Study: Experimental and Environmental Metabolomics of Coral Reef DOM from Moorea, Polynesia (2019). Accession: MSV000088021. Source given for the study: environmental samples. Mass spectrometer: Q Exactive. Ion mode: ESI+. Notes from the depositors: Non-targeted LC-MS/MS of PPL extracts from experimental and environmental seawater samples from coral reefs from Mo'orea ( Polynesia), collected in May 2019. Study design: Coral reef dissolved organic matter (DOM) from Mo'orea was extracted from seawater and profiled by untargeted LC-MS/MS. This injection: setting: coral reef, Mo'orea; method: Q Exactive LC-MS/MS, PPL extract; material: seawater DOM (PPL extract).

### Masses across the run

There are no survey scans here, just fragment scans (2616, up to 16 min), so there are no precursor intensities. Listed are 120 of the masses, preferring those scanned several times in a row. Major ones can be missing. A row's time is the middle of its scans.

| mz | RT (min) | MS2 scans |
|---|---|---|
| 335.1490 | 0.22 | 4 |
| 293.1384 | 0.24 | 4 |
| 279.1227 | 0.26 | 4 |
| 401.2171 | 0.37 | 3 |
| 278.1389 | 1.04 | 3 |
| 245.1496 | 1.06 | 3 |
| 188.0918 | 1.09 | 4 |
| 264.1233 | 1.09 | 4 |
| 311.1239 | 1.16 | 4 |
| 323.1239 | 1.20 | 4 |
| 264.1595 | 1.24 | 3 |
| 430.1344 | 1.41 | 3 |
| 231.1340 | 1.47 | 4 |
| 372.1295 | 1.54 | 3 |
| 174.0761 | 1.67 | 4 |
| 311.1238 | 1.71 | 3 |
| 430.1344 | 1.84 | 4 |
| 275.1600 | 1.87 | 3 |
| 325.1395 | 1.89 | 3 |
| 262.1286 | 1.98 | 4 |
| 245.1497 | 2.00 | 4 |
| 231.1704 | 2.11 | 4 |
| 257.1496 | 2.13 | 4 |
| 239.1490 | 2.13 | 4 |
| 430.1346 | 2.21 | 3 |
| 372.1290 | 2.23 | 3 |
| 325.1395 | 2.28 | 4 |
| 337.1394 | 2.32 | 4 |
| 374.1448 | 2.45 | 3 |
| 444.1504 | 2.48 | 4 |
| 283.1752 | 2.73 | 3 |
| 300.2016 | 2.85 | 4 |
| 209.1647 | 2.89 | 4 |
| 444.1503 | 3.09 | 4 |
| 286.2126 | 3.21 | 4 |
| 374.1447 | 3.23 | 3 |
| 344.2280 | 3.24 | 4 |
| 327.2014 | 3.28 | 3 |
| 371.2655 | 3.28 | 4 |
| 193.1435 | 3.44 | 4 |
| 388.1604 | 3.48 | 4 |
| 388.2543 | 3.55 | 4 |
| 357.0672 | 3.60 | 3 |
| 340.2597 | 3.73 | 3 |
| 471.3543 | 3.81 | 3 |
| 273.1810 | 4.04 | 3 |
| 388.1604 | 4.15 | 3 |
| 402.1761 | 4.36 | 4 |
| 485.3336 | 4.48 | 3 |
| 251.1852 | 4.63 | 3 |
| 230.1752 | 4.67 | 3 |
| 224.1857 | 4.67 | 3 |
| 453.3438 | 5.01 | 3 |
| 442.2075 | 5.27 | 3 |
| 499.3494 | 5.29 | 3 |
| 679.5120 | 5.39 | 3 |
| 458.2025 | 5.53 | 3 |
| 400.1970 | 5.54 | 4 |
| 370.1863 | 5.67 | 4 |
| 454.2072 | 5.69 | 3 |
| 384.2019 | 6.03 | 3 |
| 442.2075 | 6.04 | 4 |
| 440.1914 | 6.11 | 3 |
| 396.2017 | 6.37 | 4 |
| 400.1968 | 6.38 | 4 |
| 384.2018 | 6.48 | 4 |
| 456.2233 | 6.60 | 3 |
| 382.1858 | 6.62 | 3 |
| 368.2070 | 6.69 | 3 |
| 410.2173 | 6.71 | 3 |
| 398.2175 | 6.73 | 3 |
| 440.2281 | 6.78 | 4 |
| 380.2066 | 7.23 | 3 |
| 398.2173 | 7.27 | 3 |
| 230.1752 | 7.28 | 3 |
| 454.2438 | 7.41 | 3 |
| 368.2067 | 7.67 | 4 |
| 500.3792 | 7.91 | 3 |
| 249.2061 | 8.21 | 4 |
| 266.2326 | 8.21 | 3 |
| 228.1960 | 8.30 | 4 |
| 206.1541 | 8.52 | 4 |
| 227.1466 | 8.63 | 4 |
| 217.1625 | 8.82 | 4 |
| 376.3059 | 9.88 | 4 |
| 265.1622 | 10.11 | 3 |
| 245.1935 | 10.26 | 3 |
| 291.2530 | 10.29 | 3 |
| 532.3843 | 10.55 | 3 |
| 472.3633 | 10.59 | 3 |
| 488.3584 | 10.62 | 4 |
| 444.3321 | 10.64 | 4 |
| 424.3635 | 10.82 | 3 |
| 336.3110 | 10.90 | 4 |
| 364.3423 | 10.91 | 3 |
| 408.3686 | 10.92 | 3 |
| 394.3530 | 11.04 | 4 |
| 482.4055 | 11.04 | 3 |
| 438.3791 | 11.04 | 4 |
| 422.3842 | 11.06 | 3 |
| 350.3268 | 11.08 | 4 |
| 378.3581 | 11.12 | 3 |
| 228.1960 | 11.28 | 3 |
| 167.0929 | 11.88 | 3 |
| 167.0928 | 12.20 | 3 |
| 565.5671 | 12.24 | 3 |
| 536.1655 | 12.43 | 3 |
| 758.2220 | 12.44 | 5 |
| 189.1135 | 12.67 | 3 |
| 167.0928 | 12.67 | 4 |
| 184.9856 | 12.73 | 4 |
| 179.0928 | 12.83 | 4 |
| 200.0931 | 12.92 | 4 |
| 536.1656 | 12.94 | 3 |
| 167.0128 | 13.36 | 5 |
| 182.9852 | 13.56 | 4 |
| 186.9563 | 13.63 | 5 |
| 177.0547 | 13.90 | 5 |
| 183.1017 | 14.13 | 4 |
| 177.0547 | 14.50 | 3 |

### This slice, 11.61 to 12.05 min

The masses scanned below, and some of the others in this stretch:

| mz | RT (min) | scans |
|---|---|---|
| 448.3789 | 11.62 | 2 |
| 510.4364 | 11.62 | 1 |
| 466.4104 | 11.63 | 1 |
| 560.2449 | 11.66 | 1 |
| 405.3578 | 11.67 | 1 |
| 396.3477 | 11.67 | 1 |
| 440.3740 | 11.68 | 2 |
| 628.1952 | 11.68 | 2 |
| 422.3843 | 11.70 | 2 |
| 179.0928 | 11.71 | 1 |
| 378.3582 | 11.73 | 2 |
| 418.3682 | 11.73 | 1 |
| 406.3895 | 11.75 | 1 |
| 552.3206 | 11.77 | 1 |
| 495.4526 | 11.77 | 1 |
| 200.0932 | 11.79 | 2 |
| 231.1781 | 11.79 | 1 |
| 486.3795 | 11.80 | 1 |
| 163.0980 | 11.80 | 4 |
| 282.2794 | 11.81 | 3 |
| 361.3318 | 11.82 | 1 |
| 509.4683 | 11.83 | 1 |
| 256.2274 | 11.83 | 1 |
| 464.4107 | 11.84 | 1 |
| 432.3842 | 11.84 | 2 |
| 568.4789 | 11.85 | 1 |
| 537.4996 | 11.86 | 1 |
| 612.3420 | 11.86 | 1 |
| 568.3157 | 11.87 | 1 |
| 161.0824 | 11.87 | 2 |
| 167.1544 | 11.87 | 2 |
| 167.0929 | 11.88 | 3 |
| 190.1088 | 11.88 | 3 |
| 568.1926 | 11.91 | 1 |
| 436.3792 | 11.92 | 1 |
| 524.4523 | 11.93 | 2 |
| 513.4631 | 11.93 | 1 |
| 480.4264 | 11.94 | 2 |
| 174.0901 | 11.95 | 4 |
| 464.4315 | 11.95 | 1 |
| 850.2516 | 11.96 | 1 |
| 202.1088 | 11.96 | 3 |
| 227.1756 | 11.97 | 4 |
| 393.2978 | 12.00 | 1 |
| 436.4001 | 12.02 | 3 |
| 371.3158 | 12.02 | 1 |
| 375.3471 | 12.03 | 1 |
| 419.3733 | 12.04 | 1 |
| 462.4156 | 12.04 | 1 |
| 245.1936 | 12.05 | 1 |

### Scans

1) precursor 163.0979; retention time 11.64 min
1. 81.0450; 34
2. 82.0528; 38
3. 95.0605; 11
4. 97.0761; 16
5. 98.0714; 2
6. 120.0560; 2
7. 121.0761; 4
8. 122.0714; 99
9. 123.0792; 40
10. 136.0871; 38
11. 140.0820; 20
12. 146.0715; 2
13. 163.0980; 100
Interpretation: Ion formula C8H11N4+; adduct and structure open. Estimated probability 1.00.
Fragment ions:
m/z 81.0450 C4H5N2+ (loss of C4H6N2)
m/z 95.0605 C5H7N2+ (loss of C3H4N2)
m/z 97.0761 C5H9N2+ (loss of C3H2N2)
m/z 121.0761 C7H9N2+ (loss of CH2N2)
m/z 122.0714 C6H8N3+ (loss of C2H3N)
m/z 123.0792 C6H9N3+•
m/z 136.0871 C7H10N3+ (loss of HCN)
m/z 163.0980 C8H11N4+ (precursor)

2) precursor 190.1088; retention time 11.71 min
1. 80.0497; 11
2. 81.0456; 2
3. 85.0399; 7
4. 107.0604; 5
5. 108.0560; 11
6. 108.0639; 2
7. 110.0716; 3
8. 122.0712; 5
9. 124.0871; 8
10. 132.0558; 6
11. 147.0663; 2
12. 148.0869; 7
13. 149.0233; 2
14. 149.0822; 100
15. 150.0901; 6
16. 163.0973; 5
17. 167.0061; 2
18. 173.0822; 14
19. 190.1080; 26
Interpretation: Ion formula C9H12N5+; adduct and structure open. Estimated probability 0.99.
Fragment ions:
m/z 80.0497 C5H6N+
m/z 107.0604 C6H7N2+ (loss of C3H5N3)
m/z 108.0560 C5H6N3+ (loss of C4H6N2)
m/z 122.0712 C6H8N3+ (loss of C3H4N2)
m/z 124.0871 C6H10N3+ (loss of C3H2N2)
m/z 132.0558 C7H6N3+ (loss of C2H6N2)
m/z 148.0869 C8H10N3+ (loss of CH2N2)
m/z 149.0822 C7H9N4+ (loss of C2H3N)
m/z 163.0973 C8H11N4+ (loss of HCN)
m/z 173.0822 C9H9N4+ (loss of NH3)
m/z 190.1080 C9H12N5+ (precursor)

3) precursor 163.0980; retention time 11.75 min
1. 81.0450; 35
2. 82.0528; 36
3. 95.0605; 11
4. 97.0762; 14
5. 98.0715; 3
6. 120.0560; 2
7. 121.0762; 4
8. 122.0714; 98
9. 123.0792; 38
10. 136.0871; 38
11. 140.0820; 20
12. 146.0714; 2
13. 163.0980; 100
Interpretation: Ion formula C8H11N4+; adduct and structure open. Estimated probability 1.00.
Fragment ions:
m/z 81.0450 C4H5N2+ (loss of C4H6N2)
m/z 95.0605 C5H7N2+ (loss of C3H4N2)
m/z 97.0762 C5H9N2+ (loss of C3H2N2)
m/z 121.0762 C7H9N2+ (loss of CH2N2)
m/z 122.0714 C6H8N3+ (loss of C2H3N)
m/z 123.0792 C6H9N3+•
m/z 136.0871 C7H10N3+ (loss of HCN)
m/z 163.0980 C8H11N4+ (precursor)

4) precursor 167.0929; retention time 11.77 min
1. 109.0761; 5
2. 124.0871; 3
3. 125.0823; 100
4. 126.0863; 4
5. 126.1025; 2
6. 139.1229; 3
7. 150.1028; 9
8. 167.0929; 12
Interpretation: Likely formula C7H10N4O ([M+H]+, ion C7H11N4O+). Estimated probability 0.95. Class: Organonitrogen compounds.
Fragment ions:
m/z 109.0761 C6H9N2+ (loss of CH2N2O)
m/z 125.0823 C5H9N4+ (loss of C2H2O)
m/z 167.0929 C7H11N4O+ (precursor)
Ranked candidates for C7H10N4O [M+H]+:
6% CC(=O)Nc1nc(C)nc(C)n1 (in silico)
5% CC(=O)Nc1nnc(C)c(C)n1 (in silico)
4% N-[6-(methylamino)pyrimidin-4-yl]acetamide, CNc1cc(NC(C)=O)ncn1
85% none of these

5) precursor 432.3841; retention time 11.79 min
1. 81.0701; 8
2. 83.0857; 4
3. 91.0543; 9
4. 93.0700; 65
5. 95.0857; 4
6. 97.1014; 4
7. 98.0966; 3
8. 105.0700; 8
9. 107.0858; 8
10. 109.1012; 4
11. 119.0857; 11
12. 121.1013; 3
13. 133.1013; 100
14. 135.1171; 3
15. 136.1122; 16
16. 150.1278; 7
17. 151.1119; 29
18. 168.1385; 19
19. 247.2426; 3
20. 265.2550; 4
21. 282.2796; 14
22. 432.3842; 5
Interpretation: Likely formula C28H49NO2 ([M+H]+, ion C28H50NO2+). Estimated probability 0.76.
Fragment ions:
m/z 81.0701 C6H9+
m/z 91.0543 C7H7+
m/z 93.0700 C7H9+
m/z 105.0700 C8H9+
m/z 107.0858 C8H11+
m/z 109.1012 C8H13+
m/z 119.0857 C9H11+
m/z 133.1013 C10H13+
m/z 136.1122 C9H14N+
m/z 150.1278 C10H16N+
m/z 151.1119 C10H15O+
m/z 168.1385 C10H18NO+
m/z 282.2796 C18H36NO+
m/z 432.3842 C28H50NO2+ (precursor)

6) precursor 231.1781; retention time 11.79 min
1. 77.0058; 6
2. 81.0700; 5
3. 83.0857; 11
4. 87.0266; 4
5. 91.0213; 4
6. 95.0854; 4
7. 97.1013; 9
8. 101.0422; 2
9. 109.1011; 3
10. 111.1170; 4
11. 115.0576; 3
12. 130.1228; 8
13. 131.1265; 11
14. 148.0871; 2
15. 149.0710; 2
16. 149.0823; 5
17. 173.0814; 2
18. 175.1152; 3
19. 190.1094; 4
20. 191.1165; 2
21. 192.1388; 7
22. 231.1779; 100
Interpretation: Likely formula C13H26OS ([M+H]+, ion C13H27OS+). A better scan would help confirm this. Estimated probability 0.90.
Fragment ions:
m/z 77.0058 C2H5OS+
m/z 81.0700 C6H9+
m/z 83.0857 C6H11+
m/z 87.0266 C4H7S+
m/z 91.0213 C3H7OS+
m/z 95.0854 C7H11+
m/z 97.1013 C7H13+
m/z 101.0422 C5H9S+
m/z 109.1011 C8H13+
m/z 111.1170 C8H15+
m/z 115.0576 C6H11S+
m/z 175.1152 C9H19OS+ (loss of C4H8)
m/z 231.1779 C13H27OS+ (precursor)

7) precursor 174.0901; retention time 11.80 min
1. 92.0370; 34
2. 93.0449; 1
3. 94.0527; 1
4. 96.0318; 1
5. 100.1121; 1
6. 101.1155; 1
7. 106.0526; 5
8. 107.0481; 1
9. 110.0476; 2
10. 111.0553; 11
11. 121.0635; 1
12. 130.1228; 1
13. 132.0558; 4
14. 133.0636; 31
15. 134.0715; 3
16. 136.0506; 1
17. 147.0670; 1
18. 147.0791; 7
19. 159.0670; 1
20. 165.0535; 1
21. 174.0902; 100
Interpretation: Neutral losses: HCN to 147.0791. Fragments with one fitting formula: 134.0715 C7H8N3+, 132.0558 C7H6N3+. No formula scored well. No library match.

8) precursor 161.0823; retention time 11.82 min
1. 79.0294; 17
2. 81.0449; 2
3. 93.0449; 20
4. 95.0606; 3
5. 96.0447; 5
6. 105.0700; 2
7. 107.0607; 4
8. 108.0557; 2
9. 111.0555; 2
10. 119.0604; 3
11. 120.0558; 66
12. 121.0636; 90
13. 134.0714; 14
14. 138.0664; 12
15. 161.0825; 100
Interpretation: Ion formula C8H9N4+; adduct and structure open. Estimated probability 1.00.
Fragment ions:
m/z 79.0294 C4H3N2+ (loss of C4H6N2)
m/z 93.0449 C5H5N2+ (loss of C3H4N2)
m/z 120.0558 C6H6N3+ (loss of C2H3N)
m/z 121.0636 C6H7N3+•
m/z 134.0714 C7H8N3+ (loss of HCN)
m/z 161.0825 C8H9N4+ (precursor)

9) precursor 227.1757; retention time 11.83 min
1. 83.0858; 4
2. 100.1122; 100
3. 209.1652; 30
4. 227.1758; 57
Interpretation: Ion formula C12H23N2O2+; adduct and structure open. Estimated probability 1.00.
Fragment ions:
m/z 83.0858 C6H11+
m/z 100.1122 C6H14N+
m/z 209.1652 C12H21N2O+ (loss of H2O)
m/z 227.1758 C12H23N2O2+ (precursor)

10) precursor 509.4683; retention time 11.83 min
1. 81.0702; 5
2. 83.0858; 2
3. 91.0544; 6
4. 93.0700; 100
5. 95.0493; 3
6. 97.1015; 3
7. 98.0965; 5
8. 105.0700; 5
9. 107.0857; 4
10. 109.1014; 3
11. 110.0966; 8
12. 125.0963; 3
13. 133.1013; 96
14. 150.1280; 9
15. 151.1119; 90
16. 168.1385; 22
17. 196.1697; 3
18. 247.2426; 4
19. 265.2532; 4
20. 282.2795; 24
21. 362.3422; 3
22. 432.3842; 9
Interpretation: Ion formula probably C31H61N2O3+. This ion alone may not settle the call. Estimated probability 0.86.
Fragment ions:
m/z 81.0702 C6H9+
m/z 91.0544 C7H7+
m/z 93.0700 C7H9+
m/z 98.0965 C6H12N+
m/z 105.0700 C8H9+
m/z 107.0857 C8H11+
m/z 110.0966 C7H12N+
m/z 133.1013 C10H13+
m/z 150.1280 C10H16N+
m/z 151.1119 C10H15O+
m/z 168.1385 C10H18NO+
m/z 247.2426 C18H31+
m/z 265.2532 C18H33O+
m/z 282.2795 C18H36NO+
m/z 432.3842 C28H50NO2+

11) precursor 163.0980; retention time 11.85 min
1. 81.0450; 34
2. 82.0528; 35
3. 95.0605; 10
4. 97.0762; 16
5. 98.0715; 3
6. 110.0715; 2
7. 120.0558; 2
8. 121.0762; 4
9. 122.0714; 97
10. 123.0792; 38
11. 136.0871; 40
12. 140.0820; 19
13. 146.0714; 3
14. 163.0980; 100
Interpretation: Ion formula C8H11N4+; adduct and structure open. Estimated probability 1.00.
Fragment ions:
m/z 81.0450 C4H5N2+ (loss of C4H6N2)
m/z 95.0605 C5H7N2+ (loss of C3H4N2)
m/z 97.0762 C5H9N2+ (loss of C3H2N2)
m/z 121.0762 C7H9N2+ (loss of CH2N2)
m/z 122.0714 C6H8N3+ (loss of C2H3N)
m/z 123.0792 C6H9N3+•
m/z 136.0871 C7H10N3+ (loss of HCN)
m/z 163.0980 C8H11N4+ (precursor)

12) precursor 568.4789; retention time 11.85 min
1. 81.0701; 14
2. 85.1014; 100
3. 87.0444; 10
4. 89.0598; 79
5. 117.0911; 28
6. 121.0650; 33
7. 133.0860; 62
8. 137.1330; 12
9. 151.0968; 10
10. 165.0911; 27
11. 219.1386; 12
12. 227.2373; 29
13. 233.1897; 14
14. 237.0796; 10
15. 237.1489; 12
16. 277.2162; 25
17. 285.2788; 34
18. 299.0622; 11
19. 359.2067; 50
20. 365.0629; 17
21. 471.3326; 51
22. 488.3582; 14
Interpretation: Likely formula C30H62O8 ([M+NH4]+, ion C30H66NO8+). Estimated probability 0.74.
Fragment ions:
m/z 81.0701 C6H9+
m/z 85.1014 C6H13+
m/z 87.0444 C4H7O2+
m/z 117.0911 C6H13O2+
m/z 121.0650 C8H9O+
m/z 137.1330 C10H17+
m/z 151.0968 C6H15O4+
m/z 165.0911 C10H13O2+
m/z 219.1386 C14H19O2+
m/z 227.2373 C15H31O+
m/z 233.1897 C16H25O+
m/z 237.1489 C14H21O3+
m/z 277.2162 C18H29O2+
m/z 285.2788 C18H37O2+
Ranked candidates for C30H62O8 [M+NH4]+:
38% CCCCCCCCCCCCCCCCOCCOCCOCCOCCOCCOCCOCCO
4% CCCCCCCCOCCOCCOCCOCCOCCOCCOCCOCCCCCCCC
58% none of these

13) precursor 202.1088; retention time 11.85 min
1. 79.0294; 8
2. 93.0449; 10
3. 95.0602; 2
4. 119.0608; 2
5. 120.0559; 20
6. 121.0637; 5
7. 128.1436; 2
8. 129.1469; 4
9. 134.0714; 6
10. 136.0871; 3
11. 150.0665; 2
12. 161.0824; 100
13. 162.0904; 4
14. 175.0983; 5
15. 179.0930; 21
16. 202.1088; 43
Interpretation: Ion formula C10H12N5+; adduct and structure open. Estimated probability 0.99.
Fragment ions:
m/z 79.0294 C4H3N2+
m/z 93.0449 C5H5N2+
m/z 120.0559 C6H6N3+ (loss of C4H6N2)
m/z 134.0714 C7H8N3+ (loss of C3H4N2)
m/z 161.0824 C8H9N4+ (loss of C2H3N)
m/z 175.0983 C9H11N4+ (loss of HCN)
m/z 202.1088 C10H12N5+ (precursor)

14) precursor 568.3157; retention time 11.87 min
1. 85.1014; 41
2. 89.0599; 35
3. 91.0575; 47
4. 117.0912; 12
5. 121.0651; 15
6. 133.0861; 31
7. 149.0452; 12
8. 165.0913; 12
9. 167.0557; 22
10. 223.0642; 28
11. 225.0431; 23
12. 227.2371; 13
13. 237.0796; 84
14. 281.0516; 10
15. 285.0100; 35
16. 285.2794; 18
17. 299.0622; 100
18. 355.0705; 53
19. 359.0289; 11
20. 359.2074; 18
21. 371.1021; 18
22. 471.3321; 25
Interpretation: Fragments with one fitting formula: 165.0913 C10H13O2+, 133.0861 C6H13O3+, 121.0651 C8H9O+, 117.0912 C6H13O2+, 89.0599 C4H9O2+, 85.1014 C6H13+. Often a marker: 133.0861 (polyethylene glycol unit), 89.0599 (polyethylene glycol unit); isomers are possible. No formula scored well. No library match.

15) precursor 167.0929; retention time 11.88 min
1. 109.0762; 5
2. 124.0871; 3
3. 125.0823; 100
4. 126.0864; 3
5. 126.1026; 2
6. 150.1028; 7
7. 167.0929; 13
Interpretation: Likely formula C7H10N4O ([M+H]+, ion C7H11N4O+). Estimated probability 0.95. Class: Organonitrogen compounds.
Fragment ions:
m/z 109.0762 C6H9N2+ (loss of CH2N2O)
m/z 125.0823 C5H9N4+ (loss of C2H2O)
m/z 167.0929 C7H11N4O+ (precursor)
Ranked candidates for C7H10N4O [M+H]+:
6% CC(=O)Nc1nc(C)nc(C)n1 (in silico)
5% CC(=O)Nc1nnc(C)c(C)n1 (in silico)
4% N-[6-(methylamino)pyrimidin-4-yl]acetamide, CNc1cc(NC(C)=O)ncn1
85% none of these

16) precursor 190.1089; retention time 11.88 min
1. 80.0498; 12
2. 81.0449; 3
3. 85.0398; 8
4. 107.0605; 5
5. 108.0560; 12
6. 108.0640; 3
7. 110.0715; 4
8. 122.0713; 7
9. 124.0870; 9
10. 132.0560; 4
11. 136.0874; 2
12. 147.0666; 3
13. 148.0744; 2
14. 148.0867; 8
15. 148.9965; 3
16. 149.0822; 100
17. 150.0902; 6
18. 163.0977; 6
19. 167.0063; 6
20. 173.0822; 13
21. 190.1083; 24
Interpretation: Ion formula C9H12N5+; adduct and structure open. Estimated probability 0.99.
Fragment ions:
m/z 80.0498 C5H6N+
m/z 107.0605 C6H7N2+ (loss of C3H5N3)
m/z 108.0560 C5H6N3+ (loss of C4H6N2)
m/z 122.0713 C6H8N3+ (loss of C3H4N2)
m/z 124.0870 C6H10N3+ (loss of C3H2N2)
m/z 132.0560 C7H6N3+ (loss of C2H6N2)
m/z 148.0867 C8H10N3+ (loss of CH2N2)
m/z 149.0822 C7H9N4+ (loss of C2H3N)
m/z 163.0977 C8H11N4+ (loss of HCN)
m/z 173.0822 C9H9N4+ (loss of NH3)
m/z 190.1083 C9H12N5+ (precursor)

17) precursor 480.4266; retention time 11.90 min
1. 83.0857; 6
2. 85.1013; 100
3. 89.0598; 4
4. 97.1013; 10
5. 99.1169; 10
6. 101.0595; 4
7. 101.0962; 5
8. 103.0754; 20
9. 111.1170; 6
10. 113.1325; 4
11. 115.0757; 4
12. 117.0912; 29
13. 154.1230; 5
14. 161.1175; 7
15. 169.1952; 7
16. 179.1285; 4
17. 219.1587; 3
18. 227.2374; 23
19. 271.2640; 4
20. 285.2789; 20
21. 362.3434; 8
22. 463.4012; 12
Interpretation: Likely formula C26H54O6 ([M+NH4]+, ion C26H58NO6+). Estimated probability 0.89. Class: Organooxygen compounds.
Fragment ions:
m/z 83.0857 C6H11+
m/z 85.1013 C6H13+
m/z 97.1013 C7H13+
m/z 99.1169 C7H15+
m/z 101.0962 C6H13O+
m/z 103.0754 C5H11O2+
m/z 111.1170 C8H15+
m/z 113.1325 C8H17+
m/z 115.0757 C6H11O2+
m/z 117.0912 C6H13O2+
m/z 154.1230 C9H16NO+
m/z 161.1175 C8H17O3+
m/z 169.1952 C12H25+
m/z 227.2374 C15H31O+
Ranked candidates for C26H54O6 [M+NH4]+:
16% CCCCCCCCCCCCOCC(C)OCC(C)OCC(C)OCC(C)OCCO (in silico)
84% none of these

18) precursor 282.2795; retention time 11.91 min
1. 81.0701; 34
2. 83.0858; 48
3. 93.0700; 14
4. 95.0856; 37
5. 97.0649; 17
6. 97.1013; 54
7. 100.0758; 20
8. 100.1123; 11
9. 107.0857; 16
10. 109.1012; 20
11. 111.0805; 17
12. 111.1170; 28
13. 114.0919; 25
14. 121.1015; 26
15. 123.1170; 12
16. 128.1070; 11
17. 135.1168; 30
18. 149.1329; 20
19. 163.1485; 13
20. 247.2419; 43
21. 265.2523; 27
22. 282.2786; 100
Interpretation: Ion formula C18H36NO+; adduct and structure open. Estimated probability 1.00. Class: Fatty Acyls.
Fragment ions:
m/z 81.0701 C6H9+
m/z 83.0858 C6H11+
m/z 93.0700 C7H9+
m/z 95.0856 C7H11+
m/z 97.0649 C6H9O+
m/z 97.1013 C7H13+
m/z 100.0758 C5H10NO+
m/z 100.1123 C6H14N+
m/z 107.0857 C8H11+
m/z 109.1012 C8H13+
m/z 111.0805 C7H11O+
m/z 111.1170 C8H15+
m/z 114.0919 C6H12NO+
m/z 121.1015 C9H13+
m/z 123.1170 C9H15+
m/z 128.1070 C7H14NO+
m/z 135.1168 C10H15+
m/z 149.1329 C11H17+
m/z 247.2419 C18H31+ (loss of H2O + NH3)
m/z 265.2523 C18H33O+ (loss of NH3)
m/z 282.2786 C18H36NO+ (precursor)

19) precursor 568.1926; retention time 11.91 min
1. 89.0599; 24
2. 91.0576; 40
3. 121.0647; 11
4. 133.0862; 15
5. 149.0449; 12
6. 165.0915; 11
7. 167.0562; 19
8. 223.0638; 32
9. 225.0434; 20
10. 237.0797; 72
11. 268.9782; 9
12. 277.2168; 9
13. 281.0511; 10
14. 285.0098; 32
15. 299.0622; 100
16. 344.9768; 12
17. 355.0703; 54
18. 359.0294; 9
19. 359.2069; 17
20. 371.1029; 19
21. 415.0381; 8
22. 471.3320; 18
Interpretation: Fragments with one fitting formula: 167.0562 C6H7N4O2+, 165.0915 C10H13O2+, 149.0449 C5H9O5+, 133.0862 C6H13O3+, 121.0647 C8H9O+, 89.0599 C4H9O2+. Often a marker: 133.0862 (polyethylene glycol unit), 89.0599 (polyethylene glycol unit); isomers are possible. No formula scored well. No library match.

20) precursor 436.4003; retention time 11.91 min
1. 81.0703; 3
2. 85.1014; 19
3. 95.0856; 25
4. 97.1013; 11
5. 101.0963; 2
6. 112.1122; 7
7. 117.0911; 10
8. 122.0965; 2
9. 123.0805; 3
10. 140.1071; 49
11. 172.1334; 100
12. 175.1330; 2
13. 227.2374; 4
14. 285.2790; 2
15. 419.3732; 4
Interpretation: Ion formula C24H54NO5+; adduct and structure open. Estimated probability 0.97. Class: Organooxygen compounds.
Fragment ions:
m/z 85.1014 C6H13+
m/z 95.0856 C7H11+
m/z 97.1013 C7H13+
m/z 117.0911 C6H13O2+
m/z 172.1334 C9H18NO2+
m/z 419.3732 C24H51O5+ (loss of NH3)

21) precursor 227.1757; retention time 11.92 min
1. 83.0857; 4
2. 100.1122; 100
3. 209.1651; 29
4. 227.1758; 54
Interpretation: Ion formula C12H23N2O2+; adduct and structure open. Estimated probability 1.00.
Fragment ions:
m/z 100.1122 C6H14N+
m/z 209.1651 C12H21N2O+ (loss of H2O)
m/z 227.1758 C12H23N2O2+ (precursor)

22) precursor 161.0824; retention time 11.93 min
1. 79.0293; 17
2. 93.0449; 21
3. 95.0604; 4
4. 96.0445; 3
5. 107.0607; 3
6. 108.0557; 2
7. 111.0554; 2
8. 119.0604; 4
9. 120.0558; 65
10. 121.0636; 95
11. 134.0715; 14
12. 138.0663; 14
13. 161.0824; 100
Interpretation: Ion formula C8H9N4+; adduct and structure open. Estimated probability 1.00.
Fragment ions:
m/z 79.0293 C4H3N2+ (loss of C4H6N2)
m/z 93.0449 C5H5N2+ (loss of C3H4N2)
m/z 120.0558 C6H6N3+ (loss of C2H3N)
m/z 121.0636 C6H7N3+•
m/z 134.0715 C7H8N3+ (loss of HCN)
m/z 161.0824 C8H9N4+ (precursor)

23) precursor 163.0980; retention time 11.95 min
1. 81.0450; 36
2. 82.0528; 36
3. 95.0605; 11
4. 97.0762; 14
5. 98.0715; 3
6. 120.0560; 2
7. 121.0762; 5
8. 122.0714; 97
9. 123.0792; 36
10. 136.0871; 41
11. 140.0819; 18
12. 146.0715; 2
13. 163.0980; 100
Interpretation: Ion formula C8H11N4+; adduct and structure open. Estimated probability 1.00.
Fragment ions:
m/z 81.0450 C4H5N2+ (loss of C4H6N2)
m/z 95.0605 C5H7N2+ (loss of C3H4N2)
m/z 97.0762 C5H9N2+ (loss of C3H2N2)
m/z 121.0762 C7H9N2+ (loss of CH2N2)
m/z 122.0714 C6H8N3+ (loss of C2H3N)
m/z 123.0792 C6H9N3+•
m/z 136.0871 C7H10N3+ (loss of HCN)
m/z 163.0980 C8H11N4+ (precursor)

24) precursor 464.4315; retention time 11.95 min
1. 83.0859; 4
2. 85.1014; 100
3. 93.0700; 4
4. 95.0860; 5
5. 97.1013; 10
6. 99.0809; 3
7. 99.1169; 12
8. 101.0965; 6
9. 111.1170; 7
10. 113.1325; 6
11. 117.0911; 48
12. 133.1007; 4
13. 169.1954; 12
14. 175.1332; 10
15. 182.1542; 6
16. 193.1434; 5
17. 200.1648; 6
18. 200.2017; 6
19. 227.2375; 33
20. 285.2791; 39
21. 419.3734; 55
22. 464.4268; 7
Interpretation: Neutral losses: C2H7N to 419.3734. Fragments with one fitting formula: 169.1954 C12H25+, 117.0911 C6H13O2+, 113.1325 C8H17+, 111.1170 C8H15+, 101.0965 C6H13O+, 99.1169 C7H15+, 97.1013 C7H13+, 95.0860 C7H11+, 85.1014 C6H13+. No formula scored well. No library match.

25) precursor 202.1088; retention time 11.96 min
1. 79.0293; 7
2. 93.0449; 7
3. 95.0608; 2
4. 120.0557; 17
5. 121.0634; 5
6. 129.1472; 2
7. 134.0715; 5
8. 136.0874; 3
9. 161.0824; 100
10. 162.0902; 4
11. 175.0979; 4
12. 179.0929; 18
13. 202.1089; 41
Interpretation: Ion formula C10H12N5+; adduct and structure open. Estimated probability 0.99.
Fragment ions:
m/z 79.0293 C4H3N2+
m/z 93.0449 C5H5N2+
m/z 120.0557 C6H6N3+ (loss of C4H6N2)
m/z 134.0715 C7H8N3+ (loss of C3H4N2)
m/z 161.0824 C8H9N4+ (loss of C2H3N)
m/z 202.1089 C10H12N5+ (precursor)

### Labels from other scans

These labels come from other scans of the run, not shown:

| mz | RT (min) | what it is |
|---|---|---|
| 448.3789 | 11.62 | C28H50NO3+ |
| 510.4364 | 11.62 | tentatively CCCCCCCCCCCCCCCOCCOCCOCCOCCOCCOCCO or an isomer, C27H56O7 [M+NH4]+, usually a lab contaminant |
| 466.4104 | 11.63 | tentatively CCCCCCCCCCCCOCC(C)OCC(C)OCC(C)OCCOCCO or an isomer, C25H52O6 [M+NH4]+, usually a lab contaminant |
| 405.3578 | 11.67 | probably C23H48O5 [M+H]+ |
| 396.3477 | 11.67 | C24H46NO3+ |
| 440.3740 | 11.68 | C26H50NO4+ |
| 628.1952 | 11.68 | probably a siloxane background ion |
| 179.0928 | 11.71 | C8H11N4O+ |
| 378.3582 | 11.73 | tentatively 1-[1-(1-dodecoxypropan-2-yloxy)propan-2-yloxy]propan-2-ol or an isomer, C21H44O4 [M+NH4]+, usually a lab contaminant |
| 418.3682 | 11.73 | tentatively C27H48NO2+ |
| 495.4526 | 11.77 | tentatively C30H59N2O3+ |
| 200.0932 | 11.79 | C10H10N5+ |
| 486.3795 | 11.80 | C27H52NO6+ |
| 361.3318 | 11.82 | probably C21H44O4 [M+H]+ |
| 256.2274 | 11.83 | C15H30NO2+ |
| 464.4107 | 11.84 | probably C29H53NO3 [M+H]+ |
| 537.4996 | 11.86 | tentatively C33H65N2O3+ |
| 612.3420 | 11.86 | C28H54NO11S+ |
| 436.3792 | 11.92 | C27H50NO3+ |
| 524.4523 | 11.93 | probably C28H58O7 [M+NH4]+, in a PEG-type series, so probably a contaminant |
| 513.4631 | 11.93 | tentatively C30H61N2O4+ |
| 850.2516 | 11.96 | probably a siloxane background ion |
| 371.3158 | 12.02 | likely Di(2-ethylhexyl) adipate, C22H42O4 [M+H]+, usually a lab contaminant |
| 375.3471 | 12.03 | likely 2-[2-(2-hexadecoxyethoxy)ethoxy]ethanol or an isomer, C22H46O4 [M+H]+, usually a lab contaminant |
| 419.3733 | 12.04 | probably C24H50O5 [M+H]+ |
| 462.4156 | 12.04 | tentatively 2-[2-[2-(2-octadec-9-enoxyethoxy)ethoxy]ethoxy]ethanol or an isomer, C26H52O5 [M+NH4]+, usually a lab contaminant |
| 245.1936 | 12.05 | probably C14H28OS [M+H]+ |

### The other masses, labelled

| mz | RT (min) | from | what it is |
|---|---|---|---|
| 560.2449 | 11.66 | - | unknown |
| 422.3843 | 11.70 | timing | probably [M+NH4]+ of the molecule that gives 405.3578 (C23H48O5) |
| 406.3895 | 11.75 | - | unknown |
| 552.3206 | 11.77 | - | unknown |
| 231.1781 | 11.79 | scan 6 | probably C13H26OS [M+H]+ |
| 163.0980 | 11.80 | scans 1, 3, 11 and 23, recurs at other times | C8H11N4+ (perhaps background, or a peak's tail) |
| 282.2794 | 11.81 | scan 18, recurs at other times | C18H36NO+ (perhaps background, or a peak's tail) |
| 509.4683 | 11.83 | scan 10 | tentatively C31H61N2O3+ |
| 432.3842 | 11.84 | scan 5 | probably C28H49NO2 [M+H]+ |
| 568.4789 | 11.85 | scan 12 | probably C30H62O8 [M+NH4]+, in a PEG-type series, so probably a contaminant |
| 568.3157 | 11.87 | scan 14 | unknown |
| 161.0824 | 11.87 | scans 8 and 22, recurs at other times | C8H9N4+ (perhaps background, or a peak's tail) |
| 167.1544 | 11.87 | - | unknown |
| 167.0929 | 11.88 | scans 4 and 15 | probably C7H10N4O [M+H]+ |
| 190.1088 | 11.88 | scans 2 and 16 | C9H12N5+ |
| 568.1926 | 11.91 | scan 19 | unknown |
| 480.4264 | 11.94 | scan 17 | probably C26H54O6 [M+NH4]+, in a PEG-type series, so probably a contaminant |
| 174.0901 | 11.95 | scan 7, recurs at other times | unknown (perhaps background, or a peak's tail) |
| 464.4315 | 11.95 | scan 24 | unknown |
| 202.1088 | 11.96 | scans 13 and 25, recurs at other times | C10H12N5+ (perhaps background, or a peak's tail) |
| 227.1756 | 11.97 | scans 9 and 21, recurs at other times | C12H23N2O2+ (perhaps background, or a peak's tail) |
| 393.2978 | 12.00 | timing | probably [M+Na]+ of the molecule that gives 371.3158 (likely Di(2-ethylhexyl) adipate), usually a lab contaminant |
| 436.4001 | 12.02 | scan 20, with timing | probably [M+NH4]+ of the molecule that gives 419.3733 (C24H50O5) |

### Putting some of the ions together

- At 11.67 min, 2 masses probably come from one molecule, C23H48O5: 405.3578 [M+H]+ and 422.3843 [M+NH4]+.
- At 12.02 min, 2 masses probably come from one molecule, likely Di(2-ethylhexyl) adipate (C22H42O4), usually a lab contaminant: 371.3158 [M+H]+ and 393.2978 [M+Na]+.
- At 12.04 min, 2 masses probably come from one molecule, C24H50O5: 419.3733 [M+H]+ and 436.4001 [M+NH4]+.